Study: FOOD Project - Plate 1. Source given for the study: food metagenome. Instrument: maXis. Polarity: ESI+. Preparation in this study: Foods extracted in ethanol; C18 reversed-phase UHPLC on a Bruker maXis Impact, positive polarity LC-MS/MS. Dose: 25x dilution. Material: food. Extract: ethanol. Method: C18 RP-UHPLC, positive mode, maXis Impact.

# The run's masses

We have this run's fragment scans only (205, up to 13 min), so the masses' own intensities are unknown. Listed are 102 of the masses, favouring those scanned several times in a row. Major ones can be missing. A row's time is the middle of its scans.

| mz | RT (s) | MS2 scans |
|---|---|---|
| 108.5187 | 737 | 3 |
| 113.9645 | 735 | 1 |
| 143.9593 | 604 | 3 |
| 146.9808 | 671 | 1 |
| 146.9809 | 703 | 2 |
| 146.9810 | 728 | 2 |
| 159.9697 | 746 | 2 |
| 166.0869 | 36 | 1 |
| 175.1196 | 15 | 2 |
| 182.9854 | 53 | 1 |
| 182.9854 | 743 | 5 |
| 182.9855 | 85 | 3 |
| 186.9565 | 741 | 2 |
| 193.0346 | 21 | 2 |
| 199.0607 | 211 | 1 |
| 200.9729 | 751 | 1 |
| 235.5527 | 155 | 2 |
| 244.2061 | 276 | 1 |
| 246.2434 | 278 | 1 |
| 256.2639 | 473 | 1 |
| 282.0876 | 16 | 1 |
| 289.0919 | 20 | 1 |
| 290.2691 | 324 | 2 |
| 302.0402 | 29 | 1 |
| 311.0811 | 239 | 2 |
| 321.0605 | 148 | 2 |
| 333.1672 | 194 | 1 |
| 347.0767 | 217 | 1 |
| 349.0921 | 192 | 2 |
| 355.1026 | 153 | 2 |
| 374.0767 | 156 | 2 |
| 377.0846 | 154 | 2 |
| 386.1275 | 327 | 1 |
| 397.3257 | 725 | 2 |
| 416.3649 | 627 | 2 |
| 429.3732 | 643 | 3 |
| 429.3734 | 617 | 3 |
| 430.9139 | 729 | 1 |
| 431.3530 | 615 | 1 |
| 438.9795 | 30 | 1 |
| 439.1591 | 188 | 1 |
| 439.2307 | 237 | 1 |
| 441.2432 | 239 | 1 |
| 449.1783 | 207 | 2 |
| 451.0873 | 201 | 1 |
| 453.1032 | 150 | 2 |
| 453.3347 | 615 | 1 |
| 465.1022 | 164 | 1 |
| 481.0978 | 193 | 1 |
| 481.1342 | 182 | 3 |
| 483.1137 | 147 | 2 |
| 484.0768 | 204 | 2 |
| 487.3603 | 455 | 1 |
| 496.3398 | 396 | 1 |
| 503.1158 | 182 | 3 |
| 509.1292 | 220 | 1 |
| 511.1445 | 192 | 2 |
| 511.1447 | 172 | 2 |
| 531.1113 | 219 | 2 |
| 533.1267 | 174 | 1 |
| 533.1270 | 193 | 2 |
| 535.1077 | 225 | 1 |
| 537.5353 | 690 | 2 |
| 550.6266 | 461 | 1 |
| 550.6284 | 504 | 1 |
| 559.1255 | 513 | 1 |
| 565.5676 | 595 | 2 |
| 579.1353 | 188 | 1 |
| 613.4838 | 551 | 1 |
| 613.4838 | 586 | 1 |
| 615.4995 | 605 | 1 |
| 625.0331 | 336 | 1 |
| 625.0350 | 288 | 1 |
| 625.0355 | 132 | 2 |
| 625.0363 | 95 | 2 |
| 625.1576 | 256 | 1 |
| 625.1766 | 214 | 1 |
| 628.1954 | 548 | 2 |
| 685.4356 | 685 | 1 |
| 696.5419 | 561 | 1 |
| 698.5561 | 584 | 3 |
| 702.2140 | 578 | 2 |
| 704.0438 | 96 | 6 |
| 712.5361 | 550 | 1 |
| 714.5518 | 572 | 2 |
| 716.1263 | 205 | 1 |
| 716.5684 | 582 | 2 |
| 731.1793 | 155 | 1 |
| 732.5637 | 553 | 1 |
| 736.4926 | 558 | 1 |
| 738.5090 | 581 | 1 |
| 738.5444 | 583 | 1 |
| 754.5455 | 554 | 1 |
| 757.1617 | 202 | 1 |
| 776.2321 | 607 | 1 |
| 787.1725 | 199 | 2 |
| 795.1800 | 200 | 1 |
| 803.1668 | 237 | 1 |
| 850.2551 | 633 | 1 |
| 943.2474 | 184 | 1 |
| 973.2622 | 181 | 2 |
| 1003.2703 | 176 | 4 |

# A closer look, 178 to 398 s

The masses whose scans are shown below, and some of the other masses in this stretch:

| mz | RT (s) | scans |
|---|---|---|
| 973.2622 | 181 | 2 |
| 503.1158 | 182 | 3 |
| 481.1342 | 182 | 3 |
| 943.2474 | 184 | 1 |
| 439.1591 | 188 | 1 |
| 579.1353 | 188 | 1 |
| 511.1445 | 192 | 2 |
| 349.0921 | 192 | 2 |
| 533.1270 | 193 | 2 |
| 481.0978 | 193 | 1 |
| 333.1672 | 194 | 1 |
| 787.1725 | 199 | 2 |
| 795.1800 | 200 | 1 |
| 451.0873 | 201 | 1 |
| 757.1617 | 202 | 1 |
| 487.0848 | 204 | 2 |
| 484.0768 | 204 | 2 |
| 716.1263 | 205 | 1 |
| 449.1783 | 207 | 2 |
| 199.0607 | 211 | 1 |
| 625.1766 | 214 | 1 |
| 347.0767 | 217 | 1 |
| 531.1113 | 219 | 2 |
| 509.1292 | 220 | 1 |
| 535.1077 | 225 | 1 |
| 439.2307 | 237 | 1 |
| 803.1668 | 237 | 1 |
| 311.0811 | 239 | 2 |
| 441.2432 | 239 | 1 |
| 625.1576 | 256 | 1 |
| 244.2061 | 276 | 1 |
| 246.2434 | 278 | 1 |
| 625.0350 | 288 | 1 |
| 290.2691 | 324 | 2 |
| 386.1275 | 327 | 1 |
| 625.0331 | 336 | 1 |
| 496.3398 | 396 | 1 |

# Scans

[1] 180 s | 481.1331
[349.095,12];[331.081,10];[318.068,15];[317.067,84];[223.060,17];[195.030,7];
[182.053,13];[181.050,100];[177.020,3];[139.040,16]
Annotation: Likely formula C22H24O12 ([M+H]+, ion C22H25O12+). Estimated probability 0.98.
Peak formulas, by exact mass:
  139.040 = C7H7O3+
  181.050 = C9H9O4+
  195.030 = C9H7O5+
  223.060 = C11H11O5+
  317.067 = C16H13O7+
  349.095 = C17H17O8+

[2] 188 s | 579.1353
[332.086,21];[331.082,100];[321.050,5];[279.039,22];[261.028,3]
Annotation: [M+H]+ of C26H26O15; a weak lead is tricin 7-(6-malonylglucoside), COc1cc(-c2cc(=O)c3c(O)cc(OC4OC(COC(=O)CC(=O)O)C(O)C(O)C4O)cc3o2)cc(OC)c1O or something close to it. Estimated probability 0.59.
Peak formulas, by exact mass:
  331.082 = C17H15O7+
Structure candidates for C26H26O15 [M+H]+, most likely first:
  tricin 7-(6-malonylglucoside), COc1cc(-c2cc(=O)c3c(O)cc(OC4OC(COC(=O)CC(=O)O)C(O)C(O)C4O)cc3o2)cc(OC)c1O, p=0.12
  none of these, p=0.88

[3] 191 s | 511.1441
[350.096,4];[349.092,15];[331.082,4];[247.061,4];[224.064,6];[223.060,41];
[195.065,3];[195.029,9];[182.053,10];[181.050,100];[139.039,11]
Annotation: Likely formula C23H26O13 ([M+H]+, ion C23H27O13+). Estimated probability 0.99.
Peak formulas, by exact mass:
  139.039 = C7H7O3+
  181.050 = C9H9O4+
  195.029 = C9H7O5+
  247.061 = C13H11O5+
Structure candidates for C23H26O13 [M+H]+, most likely first:
  COc1cc(C(=O)C(=Cc2c(O)cc(O)cc2O)OC2OC(CO)C(O)C(O)C2O)cc(OC)c1O, p=0.10
  none of these, p=0.90

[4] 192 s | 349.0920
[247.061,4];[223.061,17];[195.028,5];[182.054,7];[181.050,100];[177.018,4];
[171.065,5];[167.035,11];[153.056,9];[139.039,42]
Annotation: Ion formula C17H17O8+; adduct and structure open. Estimated probability 1.00. Likely class: Flavonoids.
Peak formulas, by exact mass:
  139.039 = C7H7O3+
  153.056 = C8H9O3+
  167.035 = C8H7O4+
  181.050 = C9H9O4+
  223.061 = C11H11O5+
  247.061 = C13H11O5+

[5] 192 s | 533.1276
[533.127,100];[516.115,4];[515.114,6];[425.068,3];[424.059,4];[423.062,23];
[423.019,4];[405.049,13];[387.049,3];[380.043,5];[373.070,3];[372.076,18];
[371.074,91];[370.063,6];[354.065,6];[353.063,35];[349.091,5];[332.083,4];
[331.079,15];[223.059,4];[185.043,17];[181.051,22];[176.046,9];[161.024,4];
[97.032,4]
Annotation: Comes out with scan 3, and the two masses fit one molecule, C23H26O13, as [M+H]+ there and [M+Na]+ here. The ion is then C23H26NaO13+.
Peak formulas, by exact mass:
  161.024 = C9H5O3+
  176.046 = C8H9NaO3+•
  181.051 = C9H9O4+
  185.043 = C6H10NaO5+
  331.079 = C15H16NaO7+
  349.091 = C15H18NaO8+
  371.074 = C17H16NaO8+
  405.049 = C18H13O11+
  423.019 = C15H12NaO13+
  533.127 = C23H26NaO13+ precursor

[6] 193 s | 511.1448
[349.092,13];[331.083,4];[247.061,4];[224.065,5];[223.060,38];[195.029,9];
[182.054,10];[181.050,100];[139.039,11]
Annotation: Likely formula C23H26O13 ([M+H]+, ion C23H27O13+). Estimated probability 0.99.
Peak formulas, by exact mass:
  139.039 = C7H7O3+
  181.050 = C9H9O4+
  195.029 = C9H7O5+
  247.061 = C13H11O5+
  331.083 = C17H15O7+
Structure candidates for C23H26O13 [M+H]+, most likely first:
  COc1cc(C(=O)C(=Cc2c(O)cc(O)cc2O)OC2OC(CO)C(O)C(O)C2O)cc(OC)c1O, p=0.10
  none of these, p=0.90

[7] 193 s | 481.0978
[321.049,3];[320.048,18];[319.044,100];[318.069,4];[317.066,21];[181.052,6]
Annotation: Formula candidates: C15H22N4O12P+ 0.14.

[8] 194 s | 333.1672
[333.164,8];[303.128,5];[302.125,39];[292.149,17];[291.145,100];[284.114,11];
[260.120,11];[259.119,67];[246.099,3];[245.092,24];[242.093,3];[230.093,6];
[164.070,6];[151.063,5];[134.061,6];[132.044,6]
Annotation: Likely formula C15H20N6O3 ([M+H]+, ion C15H21N6O3+).

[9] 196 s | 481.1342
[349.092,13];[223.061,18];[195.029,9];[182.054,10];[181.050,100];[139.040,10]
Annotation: Likely formula C22H24O12 ([M+H]+, ion C22H25O12+). Estimated probability 0.99.
Peak formulas, by exact mass:
  139.040 = C7H7O3+
  181.050 = C9H9O4+
  195.029 = C9H7O5+
  223.061 = C11H11O5+

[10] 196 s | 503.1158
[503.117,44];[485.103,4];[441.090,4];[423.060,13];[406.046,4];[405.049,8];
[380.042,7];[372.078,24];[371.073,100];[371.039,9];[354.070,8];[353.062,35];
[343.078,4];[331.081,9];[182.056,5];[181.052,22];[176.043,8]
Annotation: This mass peaks at the same time as that of scan 1, and the two masses fit one molecule, C22H24O12, as [M+H]+ there and [M+Na]+ here. So this ion is probably C22H24NaO12+.

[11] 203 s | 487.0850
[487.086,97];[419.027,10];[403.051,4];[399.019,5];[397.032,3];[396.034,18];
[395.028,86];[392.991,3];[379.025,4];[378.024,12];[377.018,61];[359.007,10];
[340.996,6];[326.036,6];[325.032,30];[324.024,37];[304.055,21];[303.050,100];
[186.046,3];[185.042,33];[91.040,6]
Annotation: [M+Na]+ of C21H20O12: Hyperoside, O=c1c(OC2OC(CO)C(O)C(O)C2O)c(-c2ccc(O)c(O)c2)oc2cc(O)cc(O)c12, or an isomer much like it. Estimated probability 0.93. Likely class: Flavonoids.
Peak formulas, by exact mass:
  91.040 = C3H7O3+
  185.042 = C6H10NaO5+
  303.050 = C13H12NaO7+
  395.028 = C16H11O12+ (loss of C5H9Na)
  487.086 = C21H20NaO12+ precursor
Structure candidates for C21H20O12 [M+Na]+, most likely first:
  Hyperoside, O=c1c(OC2OC(CO)C(O)C(O)C2O)c(-c2ccc(O)c(O)c2)oc2cc(O)cc(O)c12, p=0.40
  Spiraeoside, O=c1c(O)c(-c2ccc(OC3OC(CO)C(O)C(O)C3O)c(O)c2)oc2cc(O)cc(O)c12, p=0.04
  none of these, p=0.56

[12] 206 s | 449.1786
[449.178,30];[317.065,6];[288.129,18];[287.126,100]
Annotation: Likely formula C21H30O9 ([M+Na]+, ion C21H30NaO9+). Estimated probability 0.93.
Peak formulas, by exact mass:
  287.126 = C15H20NaO4+
  317.065 = C14H14NaO7+
  449.178 = C21H30NaO9+ precursor

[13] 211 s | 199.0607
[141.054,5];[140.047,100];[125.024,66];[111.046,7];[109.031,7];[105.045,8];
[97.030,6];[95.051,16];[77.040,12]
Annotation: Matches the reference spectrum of Syringic acid. Formula C9H10O5, ion [M+H]+, structure COc1cc(C(=O)O)cc(OC)c1O. Belongs to Benzenoids > Benzene and substituted derivatives.
Peak formulas, by exact mass:
  95.051 = C6H7O+
  97.030 = C5H5O2+
  125.024 = C6H5O3+ (loss of C3H6O2)
  140.047 = C7H8O3+•

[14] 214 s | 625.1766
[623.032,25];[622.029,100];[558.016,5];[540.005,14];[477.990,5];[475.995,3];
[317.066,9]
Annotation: Ion formula C28H33O16+; adduct and structure open. Much of the strong signal is not assigned to this ion.

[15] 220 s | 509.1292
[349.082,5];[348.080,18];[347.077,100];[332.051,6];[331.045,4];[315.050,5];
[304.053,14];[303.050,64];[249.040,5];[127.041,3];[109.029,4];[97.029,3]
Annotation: [M+H]+ of C23H24O13; probably Syringetin-3-O-glucoside, COc1cc(-c2oc3cc(O)cc(O)c3c(=O)c2OC2OC(CO)C(O)C(O)C2O)cc(OC)c1O or a near isomer. Estimated probability 0.75. Likely class: Flavonoids. Another ion of the same compound would help confirm this.
Peak formulas, by exact mass:
  249.040 = C12H9O6+
  347.077 = C17H15O8+

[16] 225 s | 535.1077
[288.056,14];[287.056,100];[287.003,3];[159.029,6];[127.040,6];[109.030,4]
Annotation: [M+H]+ of C24H22O14; probably UNII-Y21Y84KXUM, O=C(O)CC(=O)OCC1OC(Oc2c(-c3ccc(O)cc3)oc3cc(O)cc(O)c3c2=O)C(O)C(O)C1O or a near isomer. Estimated probability 0.74. Likely class: Flavonoids.
Peak formulas, by exact mass:
  127.040 = C6H7O3+
  287.056 = C15H11O6+

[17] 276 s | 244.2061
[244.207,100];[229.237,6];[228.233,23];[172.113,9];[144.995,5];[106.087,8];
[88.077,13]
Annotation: Tentative composition C17H26N+.

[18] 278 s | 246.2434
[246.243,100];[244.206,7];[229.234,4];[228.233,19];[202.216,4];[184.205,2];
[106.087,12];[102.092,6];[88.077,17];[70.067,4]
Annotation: Ion formula C14H32NO2+; adduct and structure open. Estimated probability 1.00.
Peak formulas, by exact mass:
  228.233 = C14H30NO+ (loss of H2O)
  246.243 = C14H32NO2+ precursor

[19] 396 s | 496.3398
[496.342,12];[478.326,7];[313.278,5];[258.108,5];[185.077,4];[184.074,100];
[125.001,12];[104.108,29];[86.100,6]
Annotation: lysophosphatidylcholine; LPC 16:0; C24H50NO7P; [M+H]+. Branching and the place of the chain on the backbone are not determined.
Peak formulas, by exact mass:
  104.108 = C5H14NO+
  125.001 = C2H6O4P+
  184.074 = C5H15NO4P+
  496.342 = C24H51NO7P+ precursor

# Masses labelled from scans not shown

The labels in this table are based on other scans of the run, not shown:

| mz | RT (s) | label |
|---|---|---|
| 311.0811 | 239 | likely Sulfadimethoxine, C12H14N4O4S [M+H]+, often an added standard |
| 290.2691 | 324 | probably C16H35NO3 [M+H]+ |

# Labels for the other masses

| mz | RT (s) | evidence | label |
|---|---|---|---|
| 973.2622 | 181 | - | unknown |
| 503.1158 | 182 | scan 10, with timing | probably [M+Na]+ of the molecule that gives 481.1342 (C22H24O12) |
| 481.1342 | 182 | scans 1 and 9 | probably C22H24O12 [M+H]+ |
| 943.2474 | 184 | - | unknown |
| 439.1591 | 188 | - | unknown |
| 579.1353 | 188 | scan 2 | tentatively tricin 7-(6-malonylglucoside) or an isomer, C26H26O15 [M+H]+ |
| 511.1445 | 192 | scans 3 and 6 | probably C23H26O13 [M+H]+ |
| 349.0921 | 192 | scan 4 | C17H17O8+ |
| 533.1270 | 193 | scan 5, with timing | probably [M+Na]+ of the molecule that gives 511.1445 (C23H26O13) |
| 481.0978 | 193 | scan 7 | unknown |
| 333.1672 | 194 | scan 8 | probably C15H20N6O3 [M+H]+ |
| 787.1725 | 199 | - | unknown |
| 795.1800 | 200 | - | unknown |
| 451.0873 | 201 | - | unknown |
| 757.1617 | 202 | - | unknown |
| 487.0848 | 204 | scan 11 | Hyperoside or an isomer, C21H20O12 [M+Na]+ |
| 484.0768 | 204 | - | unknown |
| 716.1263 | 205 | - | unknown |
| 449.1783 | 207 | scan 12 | probably C21H30O9 [M+Na]+ |
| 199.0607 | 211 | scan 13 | putatively Syringic acid, C9H10O5 [M+H]+ |
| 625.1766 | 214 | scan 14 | probably C28H33O16+ (the spectrum may be mixed) |
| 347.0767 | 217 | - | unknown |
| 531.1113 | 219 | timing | probably [M+Na]+ of the molecule that gives 509.1292 (likely Syringetin-3-O-glucoside or an isomer) |
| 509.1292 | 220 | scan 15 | likely Syringetin-3-O-glucoside or an isomer, C23H24O13 [M+H]+ |
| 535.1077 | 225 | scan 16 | likely UNII-Y21Y84KXUM or an isomer, C24H22O14 [M+H]+ |
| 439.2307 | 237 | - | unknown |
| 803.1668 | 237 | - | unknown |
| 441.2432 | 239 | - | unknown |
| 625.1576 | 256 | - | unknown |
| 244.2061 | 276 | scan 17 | tentatively C17H26N+ |
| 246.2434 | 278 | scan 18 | C14H32NO2+ |
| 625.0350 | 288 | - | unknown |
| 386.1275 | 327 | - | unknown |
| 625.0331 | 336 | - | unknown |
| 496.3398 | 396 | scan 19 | LPC 16:0, C24H50NO7P [M+H]+ |

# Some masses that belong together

- At 182 s, 2 masses probably come from one molecule, C22H24O12: 481.1342 [M+H]+ and 503.1158 [M+Na]+.
- At 192 s, 2 masses probably come from one molecule, C23H26O13: 511.1445 [M+H]+ and 533.1270 [M+Na]+.
- At 220 s, 2 masses probably come from one molecule, likely Syringetin-3-O-glucoside or an isomer (C23H24O13): 509.1292 [M+H]+ and 531.1113 [M+Na]+.